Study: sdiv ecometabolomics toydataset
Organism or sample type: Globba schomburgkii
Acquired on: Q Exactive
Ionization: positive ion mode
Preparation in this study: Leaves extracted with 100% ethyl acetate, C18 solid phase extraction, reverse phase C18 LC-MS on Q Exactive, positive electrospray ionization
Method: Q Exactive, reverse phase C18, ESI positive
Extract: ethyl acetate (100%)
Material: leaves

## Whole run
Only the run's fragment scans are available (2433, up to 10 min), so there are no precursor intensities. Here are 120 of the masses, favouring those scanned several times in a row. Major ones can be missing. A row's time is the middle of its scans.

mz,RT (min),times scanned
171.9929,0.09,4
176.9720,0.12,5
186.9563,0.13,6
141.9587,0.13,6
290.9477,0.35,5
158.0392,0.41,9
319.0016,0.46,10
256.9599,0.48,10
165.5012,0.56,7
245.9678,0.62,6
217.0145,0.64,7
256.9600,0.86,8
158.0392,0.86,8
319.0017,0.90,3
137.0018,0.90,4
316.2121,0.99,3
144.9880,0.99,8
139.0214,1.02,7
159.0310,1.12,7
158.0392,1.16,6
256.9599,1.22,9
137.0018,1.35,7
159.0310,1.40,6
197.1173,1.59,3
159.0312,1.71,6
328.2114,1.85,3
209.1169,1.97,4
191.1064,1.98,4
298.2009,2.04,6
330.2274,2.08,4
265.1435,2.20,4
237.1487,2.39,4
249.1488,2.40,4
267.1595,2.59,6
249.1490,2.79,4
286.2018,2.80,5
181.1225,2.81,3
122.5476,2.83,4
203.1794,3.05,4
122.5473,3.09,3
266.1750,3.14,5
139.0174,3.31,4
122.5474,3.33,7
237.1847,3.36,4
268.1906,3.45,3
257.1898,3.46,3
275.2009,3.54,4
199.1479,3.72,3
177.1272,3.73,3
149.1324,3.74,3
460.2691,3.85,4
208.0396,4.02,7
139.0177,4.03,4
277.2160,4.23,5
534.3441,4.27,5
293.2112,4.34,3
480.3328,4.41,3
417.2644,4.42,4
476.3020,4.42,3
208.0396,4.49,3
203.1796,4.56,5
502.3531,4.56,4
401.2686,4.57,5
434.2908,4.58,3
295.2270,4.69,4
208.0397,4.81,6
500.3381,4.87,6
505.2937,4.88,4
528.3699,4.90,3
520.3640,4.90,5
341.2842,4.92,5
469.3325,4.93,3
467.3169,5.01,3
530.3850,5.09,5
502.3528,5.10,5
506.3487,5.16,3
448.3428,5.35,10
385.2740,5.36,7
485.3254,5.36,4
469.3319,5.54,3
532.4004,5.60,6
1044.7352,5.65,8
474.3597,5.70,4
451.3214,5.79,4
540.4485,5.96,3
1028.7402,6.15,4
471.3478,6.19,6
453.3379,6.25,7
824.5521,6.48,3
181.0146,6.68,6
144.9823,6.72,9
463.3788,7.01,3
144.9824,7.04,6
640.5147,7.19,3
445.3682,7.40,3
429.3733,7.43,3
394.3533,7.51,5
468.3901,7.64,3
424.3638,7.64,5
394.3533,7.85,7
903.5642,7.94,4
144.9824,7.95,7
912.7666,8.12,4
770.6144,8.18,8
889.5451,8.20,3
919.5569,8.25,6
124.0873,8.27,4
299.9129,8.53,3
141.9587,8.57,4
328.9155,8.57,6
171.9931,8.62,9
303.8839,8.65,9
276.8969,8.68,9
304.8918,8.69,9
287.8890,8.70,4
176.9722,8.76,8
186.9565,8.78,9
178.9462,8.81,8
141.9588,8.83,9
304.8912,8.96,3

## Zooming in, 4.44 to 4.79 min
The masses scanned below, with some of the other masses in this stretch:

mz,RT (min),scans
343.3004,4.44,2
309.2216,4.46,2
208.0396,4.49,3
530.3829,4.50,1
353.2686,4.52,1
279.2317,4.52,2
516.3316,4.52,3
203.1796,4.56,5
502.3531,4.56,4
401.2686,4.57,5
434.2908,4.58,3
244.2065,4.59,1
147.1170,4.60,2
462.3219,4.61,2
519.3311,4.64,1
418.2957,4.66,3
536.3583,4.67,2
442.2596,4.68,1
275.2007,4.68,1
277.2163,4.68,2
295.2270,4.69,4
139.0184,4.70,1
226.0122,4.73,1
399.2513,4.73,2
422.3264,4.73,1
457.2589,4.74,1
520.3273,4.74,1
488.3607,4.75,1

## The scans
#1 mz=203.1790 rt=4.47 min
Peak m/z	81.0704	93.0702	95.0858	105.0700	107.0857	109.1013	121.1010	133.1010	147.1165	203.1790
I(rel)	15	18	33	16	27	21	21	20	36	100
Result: The ion is C15H23+.
Fragment ions: 81.0704: C6H9+; 93.0702: C7H9+; 95.0858: C7H11+; 105.0700: C8H9+; 107.0857: C8H11+; 109.1013: C8H13+; 121.1010: C9H13+; 133.1010: C10H13+; 147.1165: C11H15+; 203.1790: precursor

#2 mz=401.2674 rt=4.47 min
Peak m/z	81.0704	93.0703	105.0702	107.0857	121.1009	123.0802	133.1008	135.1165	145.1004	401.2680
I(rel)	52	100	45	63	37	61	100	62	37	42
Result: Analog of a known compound (CC1(C(=O)O)CCC2(C)CCC3(C)C(=C2C1)CC(=O)C1C2(C)CCC(=O)C(C)(C)C2CCC13C); mass difference -68.0626, -C5H8. (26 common, 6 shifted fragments) Formula C25H36O4, [M+H]+. The link is tentative.
Fragment ions: 81.0704: C6H9+; 93.0703: C7H9+; 105.0702: C8H9+; 107.0857: C8H11+; 121.1009: C9H13+; 123.0802: C8H11O+; 133.1008: C10H13+; 135.1165: C10H15+; 145.1004: C11H13+; 401.2680: precursor

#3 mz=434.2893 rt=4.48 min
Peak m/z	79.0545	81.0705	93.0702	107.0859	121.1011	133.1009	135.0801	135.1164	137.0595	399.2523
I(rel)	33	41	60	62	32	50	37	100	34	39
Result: Likely formula C25H36O5 ([M+NH4]+, ion C25H40NO5+).
Fragment ions: 79.0545: C6H7+; 81.0705: C6H9+; 93.0702: C7H9+; 107.0859: C8H11+; 121.1011: C9H13+; 133.1009: C10H13+; 135.0801: C9H11O+; 135.1164: C10H15+; 137.0595: C8H9O2+; 399.2523: C25H35O4+

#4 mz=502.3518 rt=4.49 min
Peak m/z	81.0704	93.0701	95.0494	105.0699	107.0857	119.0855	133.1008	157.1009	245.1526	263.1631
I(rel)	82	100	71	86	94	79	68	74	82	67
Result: Ion formula probably C30H48NO5+.
Fragment ions: 81.0704: C6H9+; 93.0701: C7H9+; 95.0494: C6H7O+; 105.0699: C8H9+; 107.0857: C8H11+; 119.0855: C9H11+; 133.1008: C10H13+; 157.1009: C12H13+; 245.1526: C16H21O2+; 263.1631: C16H23O3+

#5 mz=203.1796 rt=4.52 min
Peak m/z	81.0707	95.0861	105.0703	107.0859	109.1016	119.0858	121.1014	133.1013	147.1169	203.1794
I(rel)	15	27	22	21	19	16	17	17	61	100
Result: The ion is C15H23+.
Fragment ions: 81.0707: C6H9+; 95.0861: C7H11+; 105.0703: C8H9+; 107.0859: C8H11+; 109.1016: C8H13+; 119.0858: C9H11+; 121.1014: C9H13+; 133.1013: C10H13+; 147.1169: C11H15+; 203.1794: precursor

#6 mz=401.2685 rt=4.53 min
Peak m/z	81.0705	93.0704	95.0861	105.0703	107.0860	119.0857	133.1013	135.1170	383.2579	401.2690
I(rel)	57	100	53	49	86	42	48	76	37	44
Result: The ion is C25H37O4+.
Fragment ions: 81.0705: C6H9+; 93.0704: C7H9+; 95.0861: C7H11+; 105.0703: C8H9+; 107.0860: C8H11+; 119.0857: C9H11+; 133.1013: C10H13+; 135.1170: C10H15+; 383.2579: C25H35O3+; 401.2690: precursor

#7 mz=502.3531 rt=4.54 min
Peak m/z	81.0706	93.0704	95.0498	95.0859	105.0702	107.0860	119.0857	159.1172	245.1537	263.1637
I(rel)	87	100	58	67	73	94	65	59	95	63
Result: Ion formula probably C30H48NO5+.
Fragment ions: 81.0706: C6H9+; 93.0704: C7H9+; 95.0498: C6H7O+; 95.0859: C7H11+; 105.0702: C8H9+; 107.0860: C8H11+; 119.0857: C9H11+; 159.1172: C12H15+; 245.1537: C16H21O2+; 263.1637: C16H23O3+

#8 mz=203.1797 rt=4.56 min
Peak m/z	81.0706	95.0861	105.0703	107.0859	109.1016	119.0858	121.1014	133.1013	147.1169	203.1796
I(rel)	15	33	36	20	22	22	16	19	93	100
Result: The ion is C15H23+.
Fragment ions: 81.0706: C6H9+; 95.0861: C7H11+; 105.0703: C8H9+; 107.0859: C8H11+; 109.1016: C8H13+; 119.0858: C9H11+; 121.1014: C9H13+; 133.1013: C10H13+; 147.1169: C11H15+; 203.1796: precursor

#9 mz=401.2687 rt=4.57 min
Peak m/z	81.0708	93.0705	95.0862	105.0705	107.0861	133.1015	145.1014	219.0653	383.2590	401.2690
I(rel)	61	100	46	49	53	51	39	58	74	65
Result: The ion is C25H37O4+.
Fragment ions: 81.0708: C6H9+; 93.0705: C7H9+; 95.0862: C7H11+; 105.0705: C8H9+; 107.0861: C8H11+; 133.1015: C10H13+; 145.1014: C11H13+; 219.0653: C12H11O4+; 383.2590: C25H35O3+; 401.2690: precursor

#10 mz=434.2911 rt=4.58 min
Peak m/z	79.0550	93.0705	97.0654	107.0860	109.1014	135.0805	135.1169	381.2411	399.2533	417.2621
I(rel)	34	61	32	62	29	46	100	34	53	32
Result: Likely formula C25H36O5 ([M+NH4]+, ion C25H40NO5+).
Fragment ions: 79.0550: C6H7+; 93.0705: C7H9+; 97.0654: C6H9O+; 107.0860: C8H11+; 109.1014: C8H13+; 135.0805: C9H11O+; 135.1169: C10H15+; 381.2411: C25H33O3+; 399.2533: C25H35O4+; 417.2621: C25H37O5+

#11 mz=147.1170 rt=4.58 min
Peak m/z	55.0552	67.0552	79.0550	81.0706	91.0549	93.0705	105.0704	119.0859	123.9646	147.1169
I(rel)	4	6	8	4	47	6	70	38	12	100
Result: The ion is C11H15+.
Fragment ions: 55.0552: C4H7+; 67.0552: C5H7+; 79.0550: C6H7+; 81.0706: C6H9+; 91.0549: C7H7+; 93.0705: C7H9+; 105.0704: C8H9+; 119.0859: C9H11+; 147.1169: precursor

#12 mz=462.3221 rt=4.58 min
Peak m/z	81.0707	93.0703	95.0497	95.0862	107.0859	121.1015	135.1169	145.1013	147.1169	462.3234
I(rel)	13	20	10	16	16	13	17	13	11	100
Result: The ion is C27H44NO5+.
Fragment ions: 81.0707: C6H9+; 93.0703: C7H9+; 95.0497: C6H7O+; 95.0862: C7H11+; 107.0859: C8H11+; 121.1015: C9H13+; 135.1169: C10H15+; 145.1013: C11H13+; 147.1169: C11H15+; 462.3234: precursor

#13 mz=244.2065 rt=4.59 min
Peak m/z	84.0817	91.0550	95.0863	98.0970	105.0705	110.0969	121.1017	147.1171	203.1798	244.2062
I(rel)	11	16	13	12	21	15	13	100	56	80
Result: The ion is C17H26N+.
Fragment ions: 84.0817: C5H10N+; 91.0550: C7H7+; 95.0863: C7H11+; 98.0970: C6H12N+; 105.0705: C8H9+; 110.0969: C7H12N+; 121.1017: C9H13+; 147.1171: C11H15+; 203.1798: C15H23+; 244.2062: precursor

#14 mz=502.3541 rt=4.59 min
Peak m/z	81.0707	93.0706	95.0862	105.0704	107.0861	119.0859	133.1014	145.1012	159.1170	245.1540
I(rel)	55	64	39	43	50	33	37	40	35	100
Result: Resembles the [M+NH4]+ spectrum of Zizyberanalic acid (C=C(C)C1CCC2(C(=O)O)CCC3(C)C(CCC4C5(C)C(C=O)C(O)C(C)(C)C5CCC43C)C12, m/z 488.3734); the precursor differs by +O -H2. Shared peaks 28, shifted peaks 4. Ion C30H48NO5+, neutral C30H44O5. The formula is firmer than the structure.
Fragment ions: 81.0707: C6H9+; 93.0706: C7H9+; 95.0862: C7H11+; 105.0704: C8H9+; 107.0861: C8H11+; 119.0859: C9H11+; 133.1014: C10H13+; 145.1012: C11H13+; 159.1170: C12H15+

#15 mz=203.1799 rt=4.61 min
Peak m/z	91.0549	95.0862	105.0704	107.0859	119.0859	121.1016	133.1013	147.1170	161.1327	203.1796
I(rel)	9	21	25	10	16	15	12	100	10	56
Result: The ion is C15H23+.
Fragment ions: 91.0549: C7H7+; 95.0862: C7H11+; 105.0704: C8H9+; 107.0859: C8H11+; 119.0859: C9H11+; 121.1016: C9H13+; 133.1013: C10H13+; 147.1170: C11H15+; 161.1327: C12H17+; 203.1796: precursor

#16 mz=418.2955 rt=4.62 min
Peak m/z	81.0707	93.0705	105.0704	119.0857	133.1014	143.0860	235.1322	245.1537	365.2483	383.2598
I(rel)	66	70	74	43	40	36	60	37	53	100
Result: The ion is C25H40NO4+.
Fragment ions: 81.0707: C6H9+; 93.0705: C7H9+; 105.0704: C8H9+; 119.0857: C9H11+; 133.1014: C10H13+; 143.0860: C11H11+; 235.1322: C14H19O3+; 245.1537: C16H21O2+; 365.2483: C25H33O2+; 383.2598: C25H35O3+

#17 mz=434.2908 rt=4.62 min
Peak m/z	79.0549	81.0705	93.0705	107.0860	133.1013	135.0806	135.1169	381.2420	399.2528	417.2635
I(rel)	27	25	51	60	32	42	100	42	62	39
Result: The ion is C25H40NO5+.
Fragment ions: 79.0549: C6H7+; 81.0705: C6H9+; 93.0705: C7H9+; 107.0860: C8H11+; 133.1013: C10H13+; 135.0806: C9H11O+; 135.1169: C10H15+; 381.2420: C25H33O3+; 399.2528: C25H35O4+; 417.2635: C25H37O5+

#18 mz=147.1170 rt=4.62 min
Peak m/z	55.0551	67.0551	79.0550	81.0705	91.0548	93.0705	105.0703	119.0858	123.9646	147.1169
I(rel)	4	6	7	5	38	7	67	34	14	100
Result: The ion is C11H15+.
Fragment ions: 55.0551: C4H7+; 67.0551: C5H7+; 79.0550: C6H7+; 81.0705: C6H9+; 91.0548: C7H7+; 93.0705: C7H9+; 105.0703: C8H9+; 119.0858: C9H11+; 147.1169: precursor

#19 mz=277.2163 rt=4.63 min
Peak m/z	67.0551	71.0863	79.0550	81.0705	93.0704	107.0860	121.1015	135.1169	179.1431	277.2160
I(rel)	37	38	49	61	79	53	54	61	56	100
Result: The ion is C18H29O2+.
Fragment ions: 67.0551: C5H7+; 71.0863: C5H11+; 79.0550: C6H7+; 81.0705: C6H9+; 93.0704: C7H9+; 107.0860: C8H11+; 121.1015: C9H13+; 135.1169: C10H15+; 179.1431: C12H19O+; 277.2160: precursor

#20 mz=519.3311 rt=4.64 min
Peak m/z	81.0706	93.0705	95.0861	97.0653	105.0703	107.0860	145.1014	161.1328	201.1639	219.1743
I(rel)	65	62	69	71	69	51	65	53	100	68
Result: The ion is C30H47O7+.
Fragment ions: 81.0706: C6H9+; 93.0705: C7H9+; 95.0861: C7H11+; 97.0653: C6H9O+; 105.0703: C8H9+; 107.0860: C8H11+; 145.1014: C11H13+; 161.1328: C12H17+; 201.1639: C15H21+; 219.1743: C15H23O+

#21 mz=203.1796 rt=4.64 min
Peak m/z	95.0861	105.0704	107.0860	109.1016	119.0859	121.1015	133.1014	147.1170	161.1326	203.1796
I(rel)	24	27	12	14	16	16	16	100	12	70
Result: The ion is C15H23+.
Fragment ions: 95.0861: C7H11+; 105.0704: C8H9+; 107.0860: C8H11+; 109.1016: C8H13+; 119.0859: C9H11+; 121.1015: C9H13+; 133.1014: C10H13+; 147.1170: C11H15+; 161.1326: C12H17+; 203.1796: precursor

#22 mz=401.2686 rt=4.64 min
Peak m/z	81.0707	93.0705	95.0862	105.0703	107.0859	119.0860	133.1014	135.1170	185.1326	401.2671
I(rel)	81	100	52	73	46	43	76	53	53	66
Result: Level 3: related to the [M+H-H2O]+ ion of 9-acetyl-17-hydroxy-10,14-dimethyl-20-oxahexacyclo[11.9.0.0<2,10>.0<4,9>.0<14, 19>.0<19,21>]docosane, CC(=O)C12CCCCC1CC1C3CC4OC45CC(O)CCC5(C)C3CCC12C, with +O2 (+31.9898 Da). (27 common, 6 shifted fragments) Ion formula C25H37O4+. Probably two more oxygens; the site is not known. The link is tentative.
Fragment ions: 81.0707: C6H9+; 93.0705: C7H9+; 95.0862: C7H11+; 105.0703: C8H9+; 107.0859: C8H11+; 119.0860: C9H11+; 133.1014: C10H13+; 135.1170: C10H15+; 185.1326: C14H17+; 401.2671: precursor

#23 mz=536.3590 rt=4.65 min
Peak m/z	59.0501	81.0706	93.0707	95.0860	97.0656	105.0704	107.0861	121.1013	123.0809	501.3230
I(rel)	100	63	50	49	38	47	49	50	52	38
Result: Likely formula C30H46O7 ([M+NH4]+, ion C30H50NO7+).
Fragment ions: 59.0501: C3H7O+; 81.0706: C6H9+; 93.0707: C7H9+; 95.0860: C7H11+; 97.0656: C6H9O+; 105.0704: C8H9+; 107.0861: C8H11+; 121.1013: C9H13+; 123.0809: C8H11O+; 501.3230: C30H45O6+

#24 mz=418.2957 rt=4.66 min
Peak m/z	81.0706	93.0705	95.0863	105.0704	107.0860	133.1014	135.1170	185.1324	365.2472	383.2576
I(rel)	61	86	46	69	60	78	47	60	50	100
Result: The ion is C25H40NO4+.
Fragment ions: 81.0706: C6H9+; 93.0705: C7H9+; 95.0863: C7H11+; 105.0704: C8H9+; 107.0860: C8H11+; 133.1014: C10H13+; 135.1170: C10H15+; 185.1324: C14H17+; 365.2472: C25H33O2+; 383.2576: C25H35O3+

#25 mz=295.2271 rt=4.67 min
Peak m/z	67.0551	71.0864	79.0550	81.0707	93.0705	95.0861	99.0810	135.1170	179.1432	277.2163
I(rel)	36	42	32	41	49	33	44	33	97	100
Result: Likely formula C18H30O3 ([M+H]+, ion C18H31O3+).
Fragment ions: 67.0551: C5H7+; 71.0864: C5H11+; 79.0550: C6H7+; 81.0707: C6H9+; 93.0705: C7H9+; 95.0861: C7H11+; 99.0810: C6H11O+; 135.1170: C10H15+; 179.1432: C12H19O+; 277.2163: C18H29O2+

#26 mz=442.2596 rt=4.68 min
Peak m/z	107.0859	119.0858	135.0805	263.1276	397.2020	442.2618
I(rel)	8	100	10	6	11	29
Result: Losses from the precursor: C2H7N to 397.2020. Candidate ion formulas, none certain: C26H36NO5+, score 0.63. Under C26H36NO5+: fragment formulas: 397.2020 C24H29O5+, 263.1276 C15H19O4+, 135.0805 C9H11O+, 119.0858 C9H11+, 107.0859 C8H11+.

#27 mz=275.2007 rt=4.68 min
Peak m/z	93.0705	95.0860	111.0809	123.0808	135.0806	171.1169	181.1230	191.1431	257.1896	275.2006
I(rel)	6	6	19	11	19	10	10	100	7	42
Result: The ion is C18H27O2+.
Fragment ions: 93.0705: C7H9+; 95.0860: C7H11+; 111.0809: C7H11O+; 123.0808: C8H11O+; 135.0806: C9H11O+; 171.1169: C13H15+; 181.1230: C11H17O2+; 191.1431: C13H19O+; 257.1896: C18H25O+; 275.2006: precursor

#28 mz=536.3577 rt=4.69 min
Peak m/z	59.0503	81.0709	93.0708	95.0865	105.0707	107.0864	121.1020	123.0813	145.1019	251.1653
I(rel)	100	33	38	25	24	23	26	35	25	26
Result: Likely formula C30H46O7 ([M+NH4]+, ion C30H50NO7+).
Fragment ions: 59.0503: C3H7O+; 81.0709: C6H9+; 93.0708: C7H9+; 95.0865: C7H11+; 105.0707: C8H9+; 107.0864: C8H11+; 121.1020: C9H13+; 123.0813: C8H11O+; 145.1019: C11H13+; 251.1653: C15H23O3+

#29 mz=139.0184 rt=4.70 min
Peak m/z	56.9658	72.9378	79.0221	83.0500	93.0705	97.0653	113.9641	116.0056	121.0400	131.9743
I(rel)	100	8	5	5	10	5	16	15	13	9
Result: Reads as calcium adduct ion (CaC4H7N2O+). This scan alone may not settle the call.

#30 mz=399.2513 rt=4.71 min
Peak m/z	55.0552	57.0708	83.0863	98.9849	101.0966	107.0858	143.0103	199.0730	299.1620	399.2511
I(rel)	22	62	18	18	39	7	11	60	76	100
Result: Level 2: Tri(butoxyethyl)phosphate | C18H39O7P | [M+H]+ | CCCCOCCOP(=O)(OCCOCCCC)OCCOCCCC. Belongs to Organic phosphoric acids and derivatives.
Fragment ions: 55.0552: C4H7+; 57.0708: C4H9+; 83.0863: C6H11+; 98.9849: H4O4P+; 101.0966: C6H13O+; 143.0103: C2H8O5P+; 199.0730: C6H16O5P+; 299.1620: C12H28O6P+; 399.2511: precursor

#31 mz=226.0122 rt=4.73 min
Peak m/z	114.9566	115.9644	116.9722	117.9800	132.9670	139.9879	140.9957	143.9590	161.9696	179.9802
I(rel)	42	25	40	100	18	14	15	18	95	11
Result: Likely inorganic or metal-containing ion.

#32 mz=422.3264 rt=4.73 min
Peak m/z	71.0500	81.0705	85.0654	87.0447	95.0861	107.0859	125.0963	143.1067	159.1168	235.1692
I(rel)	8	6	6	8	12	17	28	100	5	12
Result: The ion is C25H44NO4+.
Fragment ions: 71.0500: C4H7O+; 81.0705: C6H9+; 85.0654: C5H9O+; 87.0447: C4H7O2+; 95.0861: C7H11+; 107.0859: C8H11+; 125.0963: C8H13O+; 143.1067: C8H15O2+; 159.1168: C12H15+; 235.1692: C15H23O2+

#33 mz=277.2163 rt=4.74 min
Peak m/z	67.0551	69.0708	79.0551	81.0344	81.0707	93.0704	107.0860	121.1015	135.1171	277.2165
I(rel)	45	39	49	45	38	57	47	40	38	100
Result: Comes out with scan 25, and together they fit one molecule, C18H30O3, as [M+H]+ there and [M+H-H2O]+ here. So this ion is probably C18H29O2+.
Fragment ions: 67.0551: C5H7+; 69.0708: C5H9+; 79.0551: C6H7+; 81.0344: C5H5O+; 81.0707: C6H9+; 93.0704: C7H9+; 107.0860: C8H11+; 121.1015: C9H13+; 135.1171: C10H15+; 277.2165: precursor

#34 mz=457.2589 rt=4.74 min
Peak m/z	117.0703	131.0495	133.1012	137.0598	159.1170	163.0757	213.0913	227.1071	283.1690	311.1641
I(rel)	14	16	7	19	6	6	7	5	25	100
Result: Likely formula C27H36O6 ([M+H]+, ion C27H37O6+).
Fragment ions: 117.0703: C9H9+; 131.0495: C9H7O+; 133.1012: C10H13+; 137.0598: C8H9O2+; 159.1170: C12H15+; 163.0757: C10H11O2+; 213.0913: C14H13O2+; 227.1071: C15H15O2+; 283.1690: C19H23O2+; 311.1641: C20H23O3+
Candidates, with the chance of each: C=C1C(=O)C23C(OC(=O)C4CCCCC4)C1CCC2C12COC3(O)C(O)C1C(C)(C)CCC2O as [M+H-H2O]+ (15%); C=C1C(=O)C23C(OC(=O)C4CCCCC4)C1CCC2C12C=CCC(C)(C)C1C(O)C3(O)OC2 as [M+H]+ (14%); CC(=O)OC(CC=C(C)CCC=C(C)CCC=C1CC(C=C(C)C)OC1=O)C1=CC(=O)OC1 as [M+H]+ (9%); other (62%)

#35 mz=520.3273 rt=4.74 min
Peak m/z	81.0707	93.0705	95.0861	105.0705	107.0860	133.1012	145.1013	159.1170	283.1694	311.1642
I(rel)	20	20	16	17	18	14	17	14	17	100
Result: Fragments with one fitting formula: 159.1170 C12H15+, 145.1013 C11H13+, 133.1012 C10H13+, 107.0860 C8H11+, 105.0705 C8H9+, 95.0861 C7H11+, 93.0705 C7H9+, 81.0707 C6H9+.

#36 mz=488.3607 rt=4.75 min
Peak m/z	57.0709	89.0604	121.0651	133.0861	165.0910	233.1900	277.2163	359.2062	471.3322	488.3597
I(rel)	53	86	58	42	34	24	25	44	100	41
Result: Likely CC(C)(C)CC(C)(C)c1ccc(OCCOCCOCCOCCOCCOCCO)cc1 (C26H46O7, [M+NH4]+). Likely class: Benzene and substituted derivatives.
Fragment ions: 57.0709: C4H9+; 121.0651: C8H9O+; 165.0910: C10H13O2+; 233.1900: C16H25O+; 359.2062: C18H31O7+; 471.3322: C26H47O7+; 488.3597: precursor
Candidates for C26H46O7 [M+NH4]+, with the chance of each: CC(C)(C)CC(C)(C)c1ccc(OCCOCCOCCOCCOCCOCCO)cc1 (77%); other (23%)

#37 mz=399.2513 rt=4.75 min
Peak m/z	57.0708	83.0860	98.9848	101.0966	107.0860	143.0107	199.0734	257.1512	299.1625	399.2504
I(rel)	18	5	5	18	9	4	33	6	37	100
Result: C18H39O7P, seen as [M+H]+; assigned to Tri(butoxyethyl)phosphate, CCCCOCCOP(=O)(OCCOCCCC)OCCOCCCC. Likely class: Organic phosphoric acids and derivatives.
Fragment ions: 57.0708: C4H9+; 83.0860: C6H11+; 98.9848: H4O4P+; 101.0966: C6H13O+; 107.0860: C8H11+; 143.0107: C2H8O5P+; 199.0734: C6H16O5P+; 257.1512: C10H26O5P+; 299.1625: C12H28O6P+; 399.2504: precursor
Candidates for C18H39O7P [M+H]+, with the chance of each: Tri(butoxyethyl)phosphate, CCCCOCCOP(=O)(OCCOCCCC)OCCOCCCC (92%); other (8%)

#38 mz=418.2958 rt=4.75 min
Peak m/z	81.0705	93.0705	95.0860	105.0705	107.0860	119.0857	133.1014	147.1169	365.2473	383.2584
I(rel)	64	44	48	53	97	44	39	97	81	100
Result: The ion is C25H40NO4+.
Fragment ions: 81.0705: C6H9+; 93.0705: C7H9+; 95.0860: C7H11+; 105.0705: C8H9+; 107.0860: C8H11+; 119.0857: C9H11+; 133.1014: C10H13+; 147.1169: C11H15+; 365.2473: C25H33O2+; 383.2584: C25H35O3+

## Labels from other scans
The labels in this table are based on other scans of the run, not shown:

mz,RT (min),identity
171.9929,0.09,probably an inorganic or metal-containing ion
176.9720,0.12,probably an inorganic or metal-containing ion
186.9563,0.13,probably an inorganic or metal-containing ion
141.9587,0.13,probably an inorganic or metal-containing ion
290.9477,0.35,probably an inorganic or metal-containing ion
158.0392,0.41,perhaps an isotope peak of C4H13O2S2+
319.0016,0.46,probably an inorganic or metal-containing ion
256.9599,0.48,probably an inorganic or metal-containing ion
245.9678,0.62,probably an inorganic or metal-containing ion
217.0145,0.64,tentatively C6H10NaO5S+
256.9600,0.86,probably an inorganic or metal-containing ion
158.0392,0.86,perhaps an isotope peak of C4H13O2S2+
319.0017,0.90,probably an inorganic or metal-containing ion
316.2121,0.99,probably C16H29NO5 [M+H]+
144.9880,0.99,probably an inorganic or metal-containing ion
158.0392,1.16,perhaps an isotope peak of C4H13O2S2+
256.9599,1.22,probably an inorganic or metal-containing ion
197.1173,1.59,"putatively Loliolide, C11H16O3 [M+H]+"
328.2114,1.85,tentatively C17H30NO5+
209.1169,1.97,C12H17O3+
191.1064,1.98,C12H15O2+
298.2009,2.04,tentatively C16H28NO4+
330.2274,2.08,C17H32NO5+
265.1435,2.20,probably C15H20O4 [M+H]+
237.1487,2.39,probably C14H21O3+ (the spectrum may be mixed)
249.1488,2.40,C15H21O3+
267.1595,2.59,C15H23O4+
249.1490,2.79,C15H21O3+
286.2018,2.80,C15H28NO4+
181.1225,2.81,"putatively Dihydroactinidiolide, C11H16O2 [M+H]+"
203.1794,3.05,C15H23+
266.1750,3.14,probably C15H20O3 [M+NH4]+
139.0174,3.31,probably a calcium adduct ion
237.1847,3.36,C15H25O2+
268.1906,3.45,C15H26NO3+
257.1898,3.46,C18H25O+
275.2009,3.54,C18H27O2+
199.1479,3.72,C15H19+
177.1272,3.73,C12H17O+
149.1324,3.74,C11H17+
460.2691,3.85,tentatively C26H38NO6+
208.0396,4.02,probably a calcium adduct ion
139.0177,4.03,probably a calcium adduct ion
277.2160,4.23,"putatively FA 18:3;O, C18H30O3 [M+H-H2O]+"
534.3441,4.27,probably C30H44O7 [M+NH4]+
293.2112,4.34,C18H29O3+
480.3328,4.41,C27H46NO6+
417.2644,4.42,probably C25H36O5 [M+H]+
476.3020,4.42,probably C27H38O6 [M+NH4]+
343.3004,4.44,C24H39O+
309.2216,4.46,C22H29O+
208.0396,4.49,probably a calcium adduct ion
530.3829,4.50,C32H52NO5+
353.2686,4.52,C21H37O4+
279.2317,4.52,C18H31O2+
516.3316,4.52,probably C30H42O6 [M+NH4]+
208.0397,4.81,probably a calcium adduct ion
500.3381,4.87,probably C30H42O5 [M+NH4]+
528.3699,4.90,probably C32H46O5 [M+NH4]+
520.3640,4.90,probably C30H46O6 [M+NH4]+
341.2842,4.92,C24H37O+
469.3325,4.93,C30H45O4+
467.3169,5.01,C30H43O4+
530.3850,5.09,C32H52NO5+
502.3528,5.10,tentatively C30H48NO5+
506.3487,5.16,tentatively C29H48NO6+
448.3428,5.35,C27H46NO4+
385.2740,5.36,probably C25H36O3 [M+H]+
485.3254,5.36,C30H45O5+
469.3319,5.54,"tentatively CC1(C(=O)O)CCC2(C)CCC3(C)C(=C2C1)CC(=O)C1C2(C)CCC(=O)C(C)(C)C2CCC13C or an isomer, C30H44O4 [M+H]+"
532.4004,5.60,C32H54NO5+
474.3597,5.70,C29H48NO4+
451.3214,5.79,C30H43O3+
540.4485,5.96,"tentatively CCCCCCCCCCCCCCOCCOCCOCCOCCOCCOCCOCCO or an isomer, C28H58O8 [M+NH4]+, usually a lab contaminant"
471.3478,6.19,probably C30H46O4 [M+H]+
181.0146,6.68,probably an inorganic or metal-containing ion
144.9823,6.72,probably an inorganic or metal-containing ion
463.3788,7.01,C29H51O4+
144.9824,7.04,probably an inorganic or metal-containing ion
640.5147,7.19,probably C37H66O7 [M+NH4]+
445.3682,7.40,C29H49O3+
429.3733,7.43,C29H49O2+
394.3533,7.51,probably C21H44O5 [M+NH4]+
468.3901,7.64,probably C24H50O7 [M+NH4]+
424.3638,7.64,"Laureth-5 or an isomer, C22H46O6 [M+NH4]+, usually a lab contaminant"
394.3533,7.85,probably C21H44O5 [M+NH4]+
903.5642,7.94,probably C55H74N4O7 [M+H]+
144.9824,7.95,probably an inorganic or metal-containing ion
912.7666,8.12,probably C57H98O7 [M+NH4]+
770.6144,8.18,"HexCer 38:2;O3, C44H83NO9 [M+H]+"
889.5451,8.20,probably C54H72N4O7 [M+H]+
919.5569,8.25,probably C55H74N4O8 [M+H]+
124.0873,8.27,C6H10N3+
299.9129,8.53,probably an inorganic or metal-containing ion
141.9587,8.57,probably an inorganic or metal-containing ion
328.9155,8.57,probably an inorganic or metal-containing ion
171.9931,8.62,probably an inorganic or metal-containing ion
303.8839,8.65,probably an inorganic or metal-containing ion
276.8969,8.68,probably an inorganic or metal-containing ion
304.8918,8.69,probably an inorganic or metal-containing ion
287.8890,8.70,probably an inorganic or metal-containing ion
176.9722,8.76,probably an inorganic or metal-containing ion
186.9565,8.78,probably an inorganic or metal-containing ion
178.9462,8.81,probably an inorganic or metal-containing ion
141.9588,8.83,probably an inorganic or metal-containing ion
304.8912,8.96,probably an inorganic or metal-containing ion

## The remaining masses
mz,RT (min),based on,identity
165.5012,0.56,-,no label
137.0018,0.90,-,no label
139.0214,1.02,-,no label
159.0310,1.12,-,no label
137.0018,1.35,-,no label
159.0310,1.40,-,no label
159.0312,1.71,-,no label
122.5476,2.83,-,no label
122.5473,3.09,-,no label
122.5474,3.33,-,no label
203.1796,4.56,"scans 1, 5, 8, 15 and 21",C15H23+
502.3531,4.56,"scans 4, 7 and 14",probably C30H44O5 [M+NH4]+
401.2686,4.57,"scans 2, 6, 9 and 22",probably C25H36O4 [M+H]+
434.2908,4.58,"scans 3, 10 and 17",probably C25H36O5 [M+NH4]+
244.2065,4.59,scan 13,C17H26N+
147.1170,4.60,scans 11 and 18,C11H15+
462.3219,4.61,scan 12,C27H44NO5+
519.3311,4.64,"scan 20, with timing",probably [M+H]+ of the molecule that gives 536.3583 (C30H46O7)
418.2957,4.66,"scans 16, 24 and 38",C25H40NO4+
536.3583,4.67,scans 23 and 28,probably C30H46O7 [M+NH4]+
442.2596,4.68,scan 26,no label
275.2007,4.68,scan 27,C18H27O2+
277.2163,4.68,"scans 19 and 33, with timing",probably [M+H-H2O]+ of the molecule that gives 295.2270 (C18H30O3)
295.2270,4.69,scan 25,probably C18H30O3 [M+H]+
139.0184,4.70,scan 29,probably a calcium adduct ion
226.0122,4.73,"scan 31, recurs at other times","probably an inorganic or metal-containing ion (perhaps background, or a peak's tail)"
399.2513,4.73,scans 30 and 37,"putatively Tri(butoxyethyl)phosphate, C18H39O7P [M+H]+, usually a lab contaminant"
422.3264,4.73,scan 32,C25H44NO4+
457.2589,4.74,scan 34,probably C27H36O6 [M+H]+
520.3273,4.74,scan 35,no label
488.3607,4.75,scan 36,"likely CC(C)(C)CC(C)(C)c1ccc(OCCOCCOCCOCCOCCOCCO)cc1, C26H46O7 [M+NH4]+, usually a lab contaminant"
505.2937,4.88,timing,probably [M+Na]+ of the molecule that gives 500.3381 (C30H42O5)
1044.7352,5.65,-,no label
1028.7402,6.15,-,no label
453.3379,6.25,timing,probably [M+H-H2O]+ of the molecule that gives 471.3478 (C30H46O4)
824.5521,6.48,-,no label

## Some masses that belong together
- At 4.67 min, 2 masses probably come from one molecule, C30H46O7: 536.3583 [M+NH4]+ and 519.3311 [M+H]+.
- At 4.69 min, 2 masses probably come from one molecule, C18H30O3: 295.2270 [M+H]+ and 277.2163 [M+H-H2O]+.
- At 4.87 min, 2 masses probably come from one molecule, C30H42O5: 500.3381 [M+NH4]+ and 505.2937 [M+Na]+.
- At 6.19 min, 2 masses probably come from one molecule, C30H46O4: 471.3478 [M+H]+ and 453.3379 [M+H-H2O]+.